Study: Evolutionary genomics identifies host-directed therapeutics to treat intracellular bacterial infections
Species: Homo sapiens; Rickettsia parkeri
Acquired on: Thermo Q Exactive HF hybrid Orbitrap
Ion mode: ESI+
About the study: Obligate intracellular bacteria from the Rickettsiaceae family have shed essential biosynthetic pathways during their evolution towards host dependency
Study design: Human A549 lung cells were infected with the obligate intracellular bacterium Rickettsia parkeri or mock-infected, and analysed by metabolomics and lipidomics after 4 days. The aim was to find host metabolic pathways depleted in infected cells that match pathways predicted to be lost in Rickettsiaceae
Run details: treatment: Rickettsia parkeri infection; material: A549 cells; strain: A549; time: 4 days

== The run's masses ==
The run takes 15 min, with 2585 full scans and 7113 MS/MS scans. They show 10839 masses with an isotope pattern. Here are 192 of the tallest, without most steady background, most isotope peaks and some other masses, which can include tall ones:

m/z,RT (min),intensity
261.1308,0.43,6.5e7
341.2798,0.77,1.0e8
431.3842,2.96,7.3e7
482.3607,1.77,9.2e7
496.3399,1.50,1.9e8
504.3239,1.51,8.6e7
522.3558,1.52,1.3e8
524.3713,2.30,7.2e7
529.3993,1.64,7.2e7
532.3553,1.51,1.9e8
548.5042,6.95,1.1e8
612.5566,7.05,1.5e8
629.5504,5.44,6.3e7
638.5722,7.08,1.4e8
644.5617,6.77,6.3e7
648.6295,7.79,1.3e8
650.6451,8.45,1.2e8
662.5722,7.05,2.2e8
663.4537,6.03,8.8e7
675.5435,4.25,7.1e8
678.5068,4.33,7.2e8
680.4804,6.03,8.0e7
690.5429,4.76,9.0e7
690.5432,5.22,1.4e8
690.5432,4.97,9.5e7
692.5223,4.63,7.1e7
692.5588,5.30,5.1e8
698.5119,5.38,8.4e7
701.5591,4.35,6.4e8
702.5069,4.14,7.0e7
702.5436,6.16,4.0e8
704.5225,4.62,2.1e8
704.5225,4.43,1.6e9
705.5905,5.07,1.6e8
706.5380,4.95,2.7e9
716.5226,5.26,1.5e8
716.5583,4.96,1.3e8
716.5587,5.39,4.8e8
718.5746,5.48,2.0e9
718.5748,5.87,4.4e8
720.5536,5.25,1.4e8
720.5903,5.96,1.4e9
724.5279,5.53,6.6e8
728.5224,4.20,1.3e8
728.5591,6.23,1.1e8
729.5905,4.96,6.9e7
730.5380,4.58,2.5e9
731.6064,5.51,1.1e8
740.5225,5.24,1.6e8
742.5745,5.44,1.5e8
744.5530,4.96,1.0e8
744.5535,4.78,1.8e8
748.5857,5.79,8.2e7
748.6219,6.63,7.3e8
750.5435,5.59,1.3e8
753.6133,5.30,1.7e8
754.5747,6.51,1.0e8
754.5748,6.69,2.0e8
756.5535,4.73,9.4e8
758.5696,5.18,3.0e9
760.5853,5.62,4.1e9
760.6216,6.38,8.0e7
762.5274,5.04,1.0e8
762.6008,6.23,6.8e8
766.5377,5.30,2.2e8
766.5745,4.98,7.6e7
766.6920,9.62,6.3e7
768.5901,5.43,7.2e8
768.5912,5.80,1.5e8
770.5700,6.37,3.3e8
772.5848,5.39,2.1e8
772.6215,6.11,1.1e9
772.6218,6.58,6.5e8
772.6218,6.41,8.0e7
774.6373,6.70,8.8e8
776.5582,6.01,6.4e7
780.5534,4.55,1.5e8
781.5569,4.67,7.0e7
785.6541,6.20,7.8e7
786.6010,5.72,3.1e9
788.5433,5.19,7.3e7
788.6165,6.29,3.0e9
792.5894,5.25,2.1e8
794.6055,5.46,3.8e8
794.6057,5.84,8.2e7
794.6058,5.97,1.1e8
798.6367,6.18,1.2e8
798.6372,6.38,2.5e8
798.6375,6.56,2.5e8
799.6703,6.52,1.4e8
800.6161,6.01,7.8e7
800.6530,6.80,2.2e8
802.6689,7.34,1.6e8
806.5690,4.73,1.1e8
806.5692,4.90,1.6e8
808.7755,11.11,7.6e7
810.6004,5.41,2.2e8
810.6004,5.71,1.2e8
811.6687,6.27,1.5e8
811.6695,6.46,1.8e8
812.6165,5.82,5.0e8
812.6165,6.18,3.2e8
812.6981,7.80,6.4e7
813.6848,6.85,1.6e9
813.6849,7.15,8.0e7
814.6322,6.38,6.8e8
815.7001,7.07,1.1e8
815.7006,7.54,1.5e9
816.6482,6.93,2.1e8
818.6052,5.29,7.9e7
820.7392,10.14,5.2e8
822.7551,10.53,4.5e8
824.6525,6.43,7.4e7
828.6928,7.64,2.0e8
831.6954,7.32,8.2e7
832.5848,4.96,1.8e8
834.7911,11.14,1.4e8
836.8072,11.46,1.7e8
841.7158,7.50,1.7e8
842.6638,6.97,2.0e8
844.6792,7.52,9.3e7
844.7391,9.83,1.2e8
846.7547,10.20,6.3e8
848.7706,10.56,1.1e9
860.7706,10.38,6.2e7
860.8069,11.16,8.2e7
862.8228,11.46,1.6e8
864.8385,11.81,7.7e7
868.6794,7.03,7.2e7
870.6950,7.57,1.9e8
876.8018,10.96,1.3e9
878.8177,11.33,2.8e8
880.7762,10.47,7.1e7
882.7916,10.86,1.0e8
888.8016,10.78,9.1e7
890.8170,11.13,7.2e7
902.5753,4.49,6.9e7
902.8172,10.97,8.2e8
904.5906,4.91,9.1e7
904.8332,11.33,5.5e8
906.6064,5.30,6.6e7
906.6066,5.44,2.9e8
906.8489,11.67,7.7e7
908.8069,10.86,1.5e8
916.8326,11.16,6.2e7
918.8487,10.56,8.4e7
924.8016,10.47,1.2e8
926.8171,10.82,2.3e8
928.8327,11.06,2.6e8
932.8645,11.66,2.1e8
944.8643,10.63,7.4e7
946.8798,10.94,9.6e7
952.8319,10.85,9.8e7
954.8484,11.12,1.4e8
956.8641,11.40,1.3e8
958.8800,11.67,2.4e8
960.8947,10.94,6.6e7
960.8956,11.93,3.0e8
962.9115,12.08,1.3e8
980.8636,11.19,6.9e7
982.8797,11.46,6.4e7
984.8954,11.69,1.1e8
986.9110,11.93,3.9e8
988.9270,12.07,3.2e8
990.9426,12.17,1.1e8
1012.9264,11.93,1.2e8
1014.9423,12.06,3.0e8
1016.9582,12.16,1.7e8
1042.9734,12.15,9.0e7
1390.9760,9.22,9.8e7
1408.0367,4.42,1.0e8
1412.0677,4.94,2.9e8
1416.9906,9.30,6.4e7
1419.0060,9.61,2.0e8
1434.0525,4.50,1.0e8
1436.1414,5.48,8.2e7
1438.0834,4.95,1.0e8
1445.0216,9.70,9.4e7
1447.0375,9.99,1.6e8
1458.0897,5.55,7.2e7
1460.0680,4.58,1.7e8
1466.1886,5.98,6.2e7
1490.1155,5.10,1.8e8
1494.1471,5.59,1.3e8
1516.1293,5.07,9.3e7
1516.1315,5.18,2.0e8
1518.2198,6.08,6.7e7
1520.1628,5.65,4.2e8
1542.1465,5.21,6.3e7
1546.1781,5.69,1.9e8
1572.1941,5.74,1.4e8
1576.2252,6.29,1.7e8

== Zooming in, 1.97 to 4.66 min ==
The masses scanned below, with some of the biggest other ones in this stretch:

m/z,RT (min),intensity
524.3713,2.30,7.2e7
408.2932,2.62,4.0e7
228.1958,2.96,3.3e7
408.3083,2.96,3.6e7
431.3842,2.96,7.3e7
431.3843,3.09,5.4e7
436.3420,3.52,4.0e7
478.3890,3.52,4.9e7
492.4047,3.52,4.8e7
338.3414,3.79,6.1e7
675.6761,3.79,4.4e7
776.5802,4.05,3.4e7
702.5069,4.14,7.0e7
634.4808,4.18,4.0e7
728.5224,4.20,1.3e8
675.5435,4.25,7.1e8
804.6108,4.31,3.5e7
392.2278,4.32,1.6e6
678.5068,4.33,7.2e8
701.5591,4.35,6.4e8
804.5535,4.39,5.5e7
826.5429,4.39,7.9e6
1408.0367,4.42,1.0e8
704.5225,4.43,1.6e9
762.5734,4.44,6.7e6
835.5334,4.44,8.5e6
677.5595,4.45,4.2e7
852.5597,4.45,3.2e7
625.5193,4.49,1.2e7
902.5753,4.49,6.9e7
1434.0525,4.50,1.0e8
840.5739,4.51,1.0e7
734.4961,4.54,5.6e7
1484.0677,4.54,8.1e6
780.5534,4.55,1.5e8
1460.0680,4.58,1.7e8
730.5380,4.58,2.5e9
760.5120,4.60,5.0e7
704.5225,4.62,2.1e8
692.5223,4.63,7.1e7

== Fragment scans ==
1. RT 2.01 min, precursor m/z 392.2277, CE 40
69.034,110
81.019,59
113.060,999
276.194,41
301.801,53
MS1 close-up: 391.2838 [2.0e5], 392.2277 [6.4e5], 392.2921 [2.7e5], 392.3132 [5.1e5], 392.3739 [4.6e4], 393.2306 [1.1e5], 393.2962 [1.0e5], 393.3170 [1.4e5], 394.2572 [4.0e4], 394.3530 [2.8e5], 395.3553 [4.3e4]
[M+NH4]+ of C18H30O8; a weak lead is C=C(C)C(=O)OCCOCCOCCOCCOCCOC(=O)C(=C)C or something close to it. The spectrum may be mixed.
Peak formulas, by exact mass:
- 69.034 = C4H5O+
- 113.060 = C6H9O2+
Chance of each structure for C18H30O8 [M+NH4]+:
- C=C(C)C(=O)OCCOCCOCCOCCOCCOC(=O)C(=C)C 0.36
- other 0.64

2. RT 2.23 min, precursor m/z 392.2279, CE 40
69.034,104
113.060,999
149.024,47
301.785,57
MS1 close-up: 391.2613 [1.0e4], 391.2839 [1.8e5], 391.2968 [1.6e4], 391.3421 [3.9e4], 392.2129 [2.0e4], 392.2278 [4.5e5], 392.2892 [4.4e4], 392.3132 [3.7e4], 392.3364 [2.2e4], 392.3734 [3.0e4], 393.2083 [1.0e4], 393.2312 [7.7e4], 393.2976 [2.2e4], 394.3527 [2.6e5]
[M+NH4]+ of C18H30O8; a weak lead is C=C(C)C(=O)OCCOCCOCCOCCOCCOC(=O)C(=C)C or something close to it.
Peak formulas, by exact mass:
- 69.034 = C4H5O+
- 113.060 = C6H9O2+
- 149.024 = C8H5O3+
Chance of each structure for C18H30O8 [M+NH4]+:
- C=C(C)C(=O)OCCOCCOCCOCCOCCOC(=O)C(=C)C 0.37
- other 0.63

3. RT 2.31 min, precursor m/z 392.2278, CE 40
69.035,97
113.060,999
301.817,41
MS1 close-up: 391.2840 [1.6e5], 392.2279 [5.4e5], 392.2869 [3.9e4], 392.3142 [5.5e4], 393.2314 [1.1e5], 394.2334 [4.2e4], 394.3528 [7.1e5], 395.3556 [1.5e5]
[M+NH4]+ of C18H30O8; a weak lead is C=C(C)C(=O)OCCOCCOCCOCCOCCOC(=O)C(=C)C or something close to it.
Peak formulas, by exact mass:
- 69.035 = C4H5O+
- 113.060 = C6H9O2+
Chance of each structure for C18H30O8 [M+NH4]+:
- C=C(C)C(=O)OCCOCCOCCOCCOCCOC(=O)C(=C)C 0.37
- other 0.63

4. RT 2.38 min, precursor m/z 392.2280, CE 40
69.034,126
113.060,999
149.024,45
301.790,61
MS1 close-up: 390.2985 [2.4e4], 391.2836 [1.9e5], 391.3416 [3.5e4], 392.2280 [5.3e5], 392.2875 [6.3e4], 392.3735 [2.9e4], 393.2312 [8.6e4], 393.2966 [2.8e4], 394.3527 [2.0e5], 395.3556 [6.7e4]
Ion formula C18H34NO8+; adduct and structure open.
Peak formulas, by exact mass:
- 69.034 = C4H5O+
- 113.060 = C6H9O2+
- 149.024 = C8H5O3+

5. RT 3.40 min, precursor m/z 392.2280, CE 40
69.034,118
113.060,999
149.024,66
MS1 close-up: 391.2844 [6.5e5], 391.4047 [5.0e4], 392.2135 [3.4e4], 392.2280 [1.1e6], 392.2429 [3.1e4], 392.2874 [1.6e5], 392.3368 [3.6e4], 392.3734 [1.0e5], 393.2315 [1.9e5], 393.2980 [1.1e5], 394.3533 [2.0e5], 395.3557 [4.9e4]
Tentatively C=C(C)C(=O)OCCOCCOCCOCCOCCOC(=O)C(=C)C (C18H30O8, [M+NH4]+).
Peak formulas, by exact mass:
- 69.034 = C4H5O+
- 113.060 = C6H9O2+
- 149.024 = C8H5O3+
Chance of each structure for C18H30O8 [M+NH4]+:
- C=C(C)C(=O)OCCOCCOCCOCCOCCOC(=O)C(=C)C 0.68
- other 0.32

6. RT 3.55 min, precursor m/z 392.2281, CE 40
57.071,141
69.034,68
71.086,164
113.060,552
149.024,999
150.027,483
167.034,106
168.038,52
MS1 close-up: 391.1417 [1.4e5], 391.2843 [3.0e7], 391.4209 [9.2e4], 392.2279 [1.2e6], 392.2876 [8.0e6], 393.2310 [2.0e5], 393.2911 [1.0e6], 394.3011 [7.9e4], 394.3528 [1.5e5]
Likely C=C(C)C(=O)OCCOCCOCCOCCOCCOC(=O)C(=C)C (C18H30O8, [M+NH4]+). The spectrum may be mixed.
Peak formulas, by exact mass:
- 57.071 = C4H9+
- 69.034 = C4H5O+ from *C(=O)C(=C)C
- 71.086 = C5H11+
- 113.060 = C6H9O2+ from *CCOC(=O)C(=C)C
- 149.024 = C8H5O3+
- 167.034 = C8H7O4+
Chance of each structure for C18H30O8 [M+NH4]+:
- C=C(C)C(=O)OCCOCCOCCOCCOCCOC(=O)C(=C)C 0.71
- other 0.29

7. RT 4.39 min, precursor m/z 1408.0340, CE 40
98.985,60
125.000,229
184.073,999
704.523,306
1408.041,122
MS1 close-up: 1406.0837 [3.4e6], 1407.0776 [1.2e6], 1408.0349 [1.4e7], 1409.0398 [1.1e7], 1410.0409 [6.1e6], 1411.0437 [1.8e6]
Tentatively the lipid PC 30:1 (C38H74NO8P, [2M+H]+). This ion alone may not settle the call.
Peak formulas, by exact mass:
- 98.985 = H4O4P+
- 125.000 = C2H6O4P+
- 1408.041 = C76H149N2O16P2+ (precursor)

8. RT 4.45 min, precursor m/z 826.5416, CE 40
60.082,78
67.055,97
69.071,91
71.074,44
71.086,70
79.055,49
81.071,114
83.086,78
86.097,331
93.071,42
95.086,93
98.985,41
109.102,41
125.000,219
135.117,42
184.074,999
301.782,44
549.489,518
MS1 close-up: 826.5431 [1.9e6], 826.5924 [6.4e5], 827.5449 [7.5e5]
Low-mass fragments fit 95.086 C7H11+, 86.097 C5H12N+, 83.086 C6H11+, 81.071 C6H9+, 71.086 C5H11+, 69.071 C5H9+, 67.055 C5H7+. Formula: undetermined. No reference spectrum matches.

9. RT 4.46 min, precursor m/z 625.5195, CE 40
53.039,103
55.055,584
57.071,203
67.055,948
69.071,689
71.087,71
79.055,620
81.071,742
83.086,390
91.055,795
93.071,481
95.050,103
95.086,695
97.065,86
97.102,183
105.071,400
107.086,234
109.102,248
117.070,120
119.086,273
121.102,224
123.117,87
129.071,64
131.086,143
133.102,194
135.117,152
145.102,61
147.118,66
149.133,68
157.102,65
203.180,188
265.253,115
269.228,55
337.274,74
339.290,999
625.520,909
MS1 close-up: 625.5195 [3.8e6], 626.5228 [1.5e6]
Ion formula C41H69O4+; adduct and structure open. Class: Glycerolipids.
Peak formulas, by exact mass:
- 53.039 = C4H5+
- 55.055 = C4H7+
- 57.071 = C4H9+
- 67.055 = C5H7+
- 69.071 = C5H9+
- 71.087 = C5H11+
- 79.055 = C6H7+
- 81.071 = C6H9+
- 83.086 = C6H11+
- 91.055 = C7H7+
- 93.071 = C7H9+
- 95.050 = C6H7O+
- 95.086 = C7H11+
- 97.065 = C6H9O+
- 97.102 = C7H13+
- 105.071 = C8H9+
- 107.086 = C8H11+
- 109.102 = C8H13+
- 117.070 = C9H9+
- 119.086 = C9H11+
- 121.102 = C9H13+
- 123.117 = C9H15+
- 129.071 = C10H9+
- 131.086 = C10H11+
- 133.102 = C10H13+
- 135.117 = C10H15+
- 145.102 = C11H13+
- 147.118 = C11H15+
- 149.133 = C11H17+
- 157.102 = C12H13+
- 203.180 = C15H23+
- 269.228 = C20H29+
- 625.520 = C41H69O4+ (precursor)

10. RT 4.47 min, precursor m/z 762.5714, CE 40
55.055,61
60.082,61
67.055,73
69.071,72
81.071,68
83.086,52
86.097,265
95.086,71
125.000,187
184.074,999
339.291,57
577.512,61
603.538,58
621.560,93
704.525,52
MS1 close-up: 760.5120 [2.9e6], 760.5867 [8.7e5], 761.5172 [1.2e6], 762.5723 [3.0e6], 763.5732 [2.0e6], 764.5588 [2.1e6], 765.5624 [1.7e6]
Low-mass fragments fit 95.086 C7H11+, 86.097 C5H12N+, 83.086 C6H11+, 81.071 C6H9+, 69.071 C5H9+, 67.055 C5H7+. Formula: undetermined. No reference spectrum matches.

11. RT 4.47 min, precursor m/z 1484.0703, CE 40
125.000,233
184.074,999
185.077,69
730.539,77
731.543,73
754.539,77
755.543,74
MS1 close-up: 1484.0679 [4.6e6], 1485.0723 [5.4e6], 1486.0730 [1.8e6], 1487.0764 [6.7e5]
Likely the lipid PE 36:3 (C41H76NO8P, [2M+H]+). This ion alone may not settle the call.
Peak formulas, by exact mass:
- 125.000 = C2H6O4P+
- 184.074 = C5H15NO4P+

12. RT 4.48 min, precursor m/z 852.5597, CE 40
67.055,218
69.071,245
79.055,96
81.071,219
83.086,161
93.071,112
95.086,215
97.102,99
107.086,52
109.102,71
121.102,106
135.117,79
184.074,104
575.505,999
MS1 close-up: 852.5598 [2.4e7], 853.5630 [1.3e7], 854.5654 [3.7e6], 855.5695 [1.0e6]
Level 3: PI 34:2 | C43H79O13P | [M+NH4]+.
Peak formulas, by exact mass:
- 67.055 = C5H7+
- 69.071 = C5H9+
- 79.055 = C6H7+
- 81.071 = C6H9+
- 83.086 = C6H11+
- 93.071 = C7H9+
- 95.086 = C7H11+
- 97.102 = C7H13+
- 107.086 = C8H11+
- 109.102 = C8H13+
- 121.102 = C9H13+
- 135.117 = C10H15+

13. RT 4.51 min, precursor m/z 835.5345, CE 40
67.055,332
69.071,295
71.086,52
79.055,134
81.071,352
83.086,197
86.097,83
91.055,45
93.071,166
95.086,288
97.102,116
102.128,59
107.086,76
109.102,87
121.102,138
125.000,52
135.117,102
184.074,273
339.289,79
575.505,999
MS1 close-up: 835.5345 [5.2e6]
Appears at about the same time as scan 12, and together they fit one molecule, C43H79O13P, as [M+NH4]+ there and [M+H]+ here. That would make the ion C43H80O13P+.
Peak formulas, by exact mass:
- 67.055 = C5H7+
- 69.071 = C5H9+
- 71.086 = C5H11+
- 79.055 = C6H7+
- 81.071 = C6H9+
- 83.086 = C6H11+
- 91.055 = C7H7+
- 93.071 = C7H9+
- 95.086 = C7H11+
- 97.102 = C7H13+
- 107.086 = C8H11+
- 109.102 = C8H13+
- 121.102 = C9H13+
- 125.000 = C2H6O4P+
- 135.117 = C10H15+

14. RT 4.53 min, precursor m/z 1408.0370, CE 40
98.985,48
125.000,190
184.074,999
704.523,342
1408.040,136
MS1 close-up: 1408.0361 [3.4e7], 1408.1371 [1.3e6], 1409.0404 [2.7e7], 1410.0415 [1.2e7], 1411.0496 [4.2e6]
Likely the lipid PC 30:1 (C38H74NO8P, [2M+H]+). This ion alone may not settle the call.
Peak formulas, by exact mass:
- 98.985 = H4O4P+
- 125.000 = C2H6O4P+
- 184.074 = C5H15NO4P+
- 1408.040 = C76H149N2O16P2+ (precursor)

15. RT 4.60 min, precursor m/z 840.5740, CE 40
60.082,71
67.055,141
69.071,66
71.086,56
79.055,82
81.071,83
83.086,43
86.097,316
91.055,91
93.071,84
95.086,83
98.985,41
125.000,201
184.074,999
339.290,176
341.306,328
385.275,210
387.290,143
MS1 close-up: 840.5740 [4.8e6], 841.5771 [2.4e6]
Likely the lipid PS 40:4 (C46H82NO10P, [M+H]+). A better scan would help confirm this.
Peak formulas, by exact mass:
- 60.082 = C3H10N+
- 67.055 = C5H7+
- 69.071 = C5H9+
- 71.086 = C5H11+
- 79.055 = C6H7+
- 81.071 = C6H9+
- 83.086 = C6H11+
- 86.097 = C5H12N+
- 91.055 = C7H7+
- 93.071 = C7H9+
- 95.086 = C7H11+
- 98.985 = H4O4P+
- 125.000 = C2H6O4P+
- 184.074 = C5H15NO4P+
- 385.275 = C18H42O6P+

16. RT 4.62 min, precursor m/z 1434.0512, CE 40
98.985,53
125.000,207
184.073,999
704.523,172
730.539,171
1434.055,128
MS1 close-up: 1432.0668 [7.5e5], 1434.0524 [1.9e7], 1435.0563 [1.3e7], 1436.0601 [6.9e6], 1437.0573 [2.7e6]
Tentatively the lipid PC 30:0 (C38H76NO8P, [2M+Na]+). This ion alone may not settle the call.

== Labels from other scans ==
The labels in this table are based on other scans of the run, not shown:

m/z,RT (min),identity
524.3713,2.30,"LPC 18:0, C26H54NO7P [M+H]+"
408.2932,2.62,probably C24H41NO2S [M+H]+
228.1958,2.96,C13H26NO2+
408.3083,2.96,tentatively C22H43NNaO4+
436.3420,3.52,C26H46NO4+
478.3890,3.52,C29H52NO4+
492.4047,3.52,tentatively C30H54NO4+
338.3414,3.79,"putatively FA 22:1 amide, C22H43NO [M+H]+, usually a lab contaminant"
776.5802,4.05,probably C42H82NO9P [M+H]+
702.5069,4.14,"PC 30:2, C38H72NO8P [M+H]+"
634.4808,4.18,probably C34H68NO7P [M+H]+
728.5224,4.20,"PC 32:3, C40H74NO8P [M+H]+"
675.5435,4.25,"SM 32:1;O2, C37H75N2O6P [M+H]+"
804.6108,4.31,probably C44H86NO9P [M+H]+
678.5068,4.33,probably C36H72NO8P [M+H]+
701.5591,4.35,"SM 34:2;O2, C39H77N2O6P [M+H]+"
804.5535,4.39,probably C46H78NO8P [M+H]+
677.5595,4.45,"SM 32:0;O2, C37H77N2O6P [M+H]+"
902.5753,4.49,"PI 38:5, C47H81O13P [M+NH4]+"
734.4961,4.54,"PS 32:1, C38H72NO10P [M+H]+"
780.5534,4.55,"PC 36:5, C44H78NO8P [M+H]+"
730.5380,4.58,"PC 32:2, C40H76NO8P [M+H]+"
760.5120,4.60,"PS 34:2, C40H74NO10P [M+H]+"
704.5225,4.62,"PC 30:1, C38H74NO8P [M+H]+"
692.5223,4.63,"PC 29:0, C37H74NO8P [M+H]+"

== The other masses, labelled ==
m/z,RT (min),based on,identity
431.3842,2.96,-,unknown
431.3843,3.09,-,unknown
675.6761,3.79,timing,"probably [2M+H]+ of the molecule that gives 338.3414 (putatively FA 22:1 amide), usually a lab contaminant"
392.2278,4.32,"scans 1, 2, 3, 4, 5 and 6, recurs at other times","likely C=C(C)C(=O)OCCOCCOCCOCCOCCOC(=O)C(=C)C, C18H30O8 [M+NH4]+ (the spectrum may be mixed), usually a lab contaminant (perhaps background, or a peak's tail)"
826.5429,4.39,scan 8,unknown
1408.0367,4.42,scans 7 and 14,"likely PC 30:1, C38H74NO8P [2M+H]+"
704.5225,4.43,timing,probably [M+H]+ of the molecule that gives 1408.0367 (likely PC 30:1)
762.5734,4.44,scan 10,unknown
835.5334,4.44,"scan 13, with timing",probably [M+H]+ of the molecule that gives 852.5597 (PI 34:2)
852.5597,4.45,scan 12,"PI 34:2, C43H79O13P [M+NH4]+"
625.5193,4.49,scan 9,C41H69O4+
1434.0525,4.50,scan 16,"tentatively PC 30:0, C38H76NO8P [2M+Na]+"
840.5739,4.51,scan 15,"likely PS 40:4, C46H82NO10P [M+H]+"
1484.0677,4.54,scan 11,"likely PE 36:3, C41H76NO8P [2M+H]+"
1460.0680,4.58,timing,probably [2M+H]+ of the molecule that gives 730.5380 (PC 32:2)

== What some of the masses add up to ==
- At 3.79 min, 2 masses probably come from one molecule, putatively FA 22:1 amide (C22H43NO), usually a lab contaminant: 338.3414 [M+H]+ and 675.6761 [2M+H]+.
- At 4.42 min, 2 masses probably come from one molecule, likely PC 30:1 (C38H74NO8P): 1408.0367 [2M+H]+ and 704.5225 [M+H]+.
- At 4.45 min, 2 masses probably come from one molecule, PI 34:2 (C43H79O13P): 852.5597 [M+NH4]+ and 835.5334 [M+H]+.
- At 4.58 min, 2 masses probably come from one molecule, PC 32:2 (C40H76NO8P): 730.5380 [M+H]+ and 1460.0680 [2M+H]+.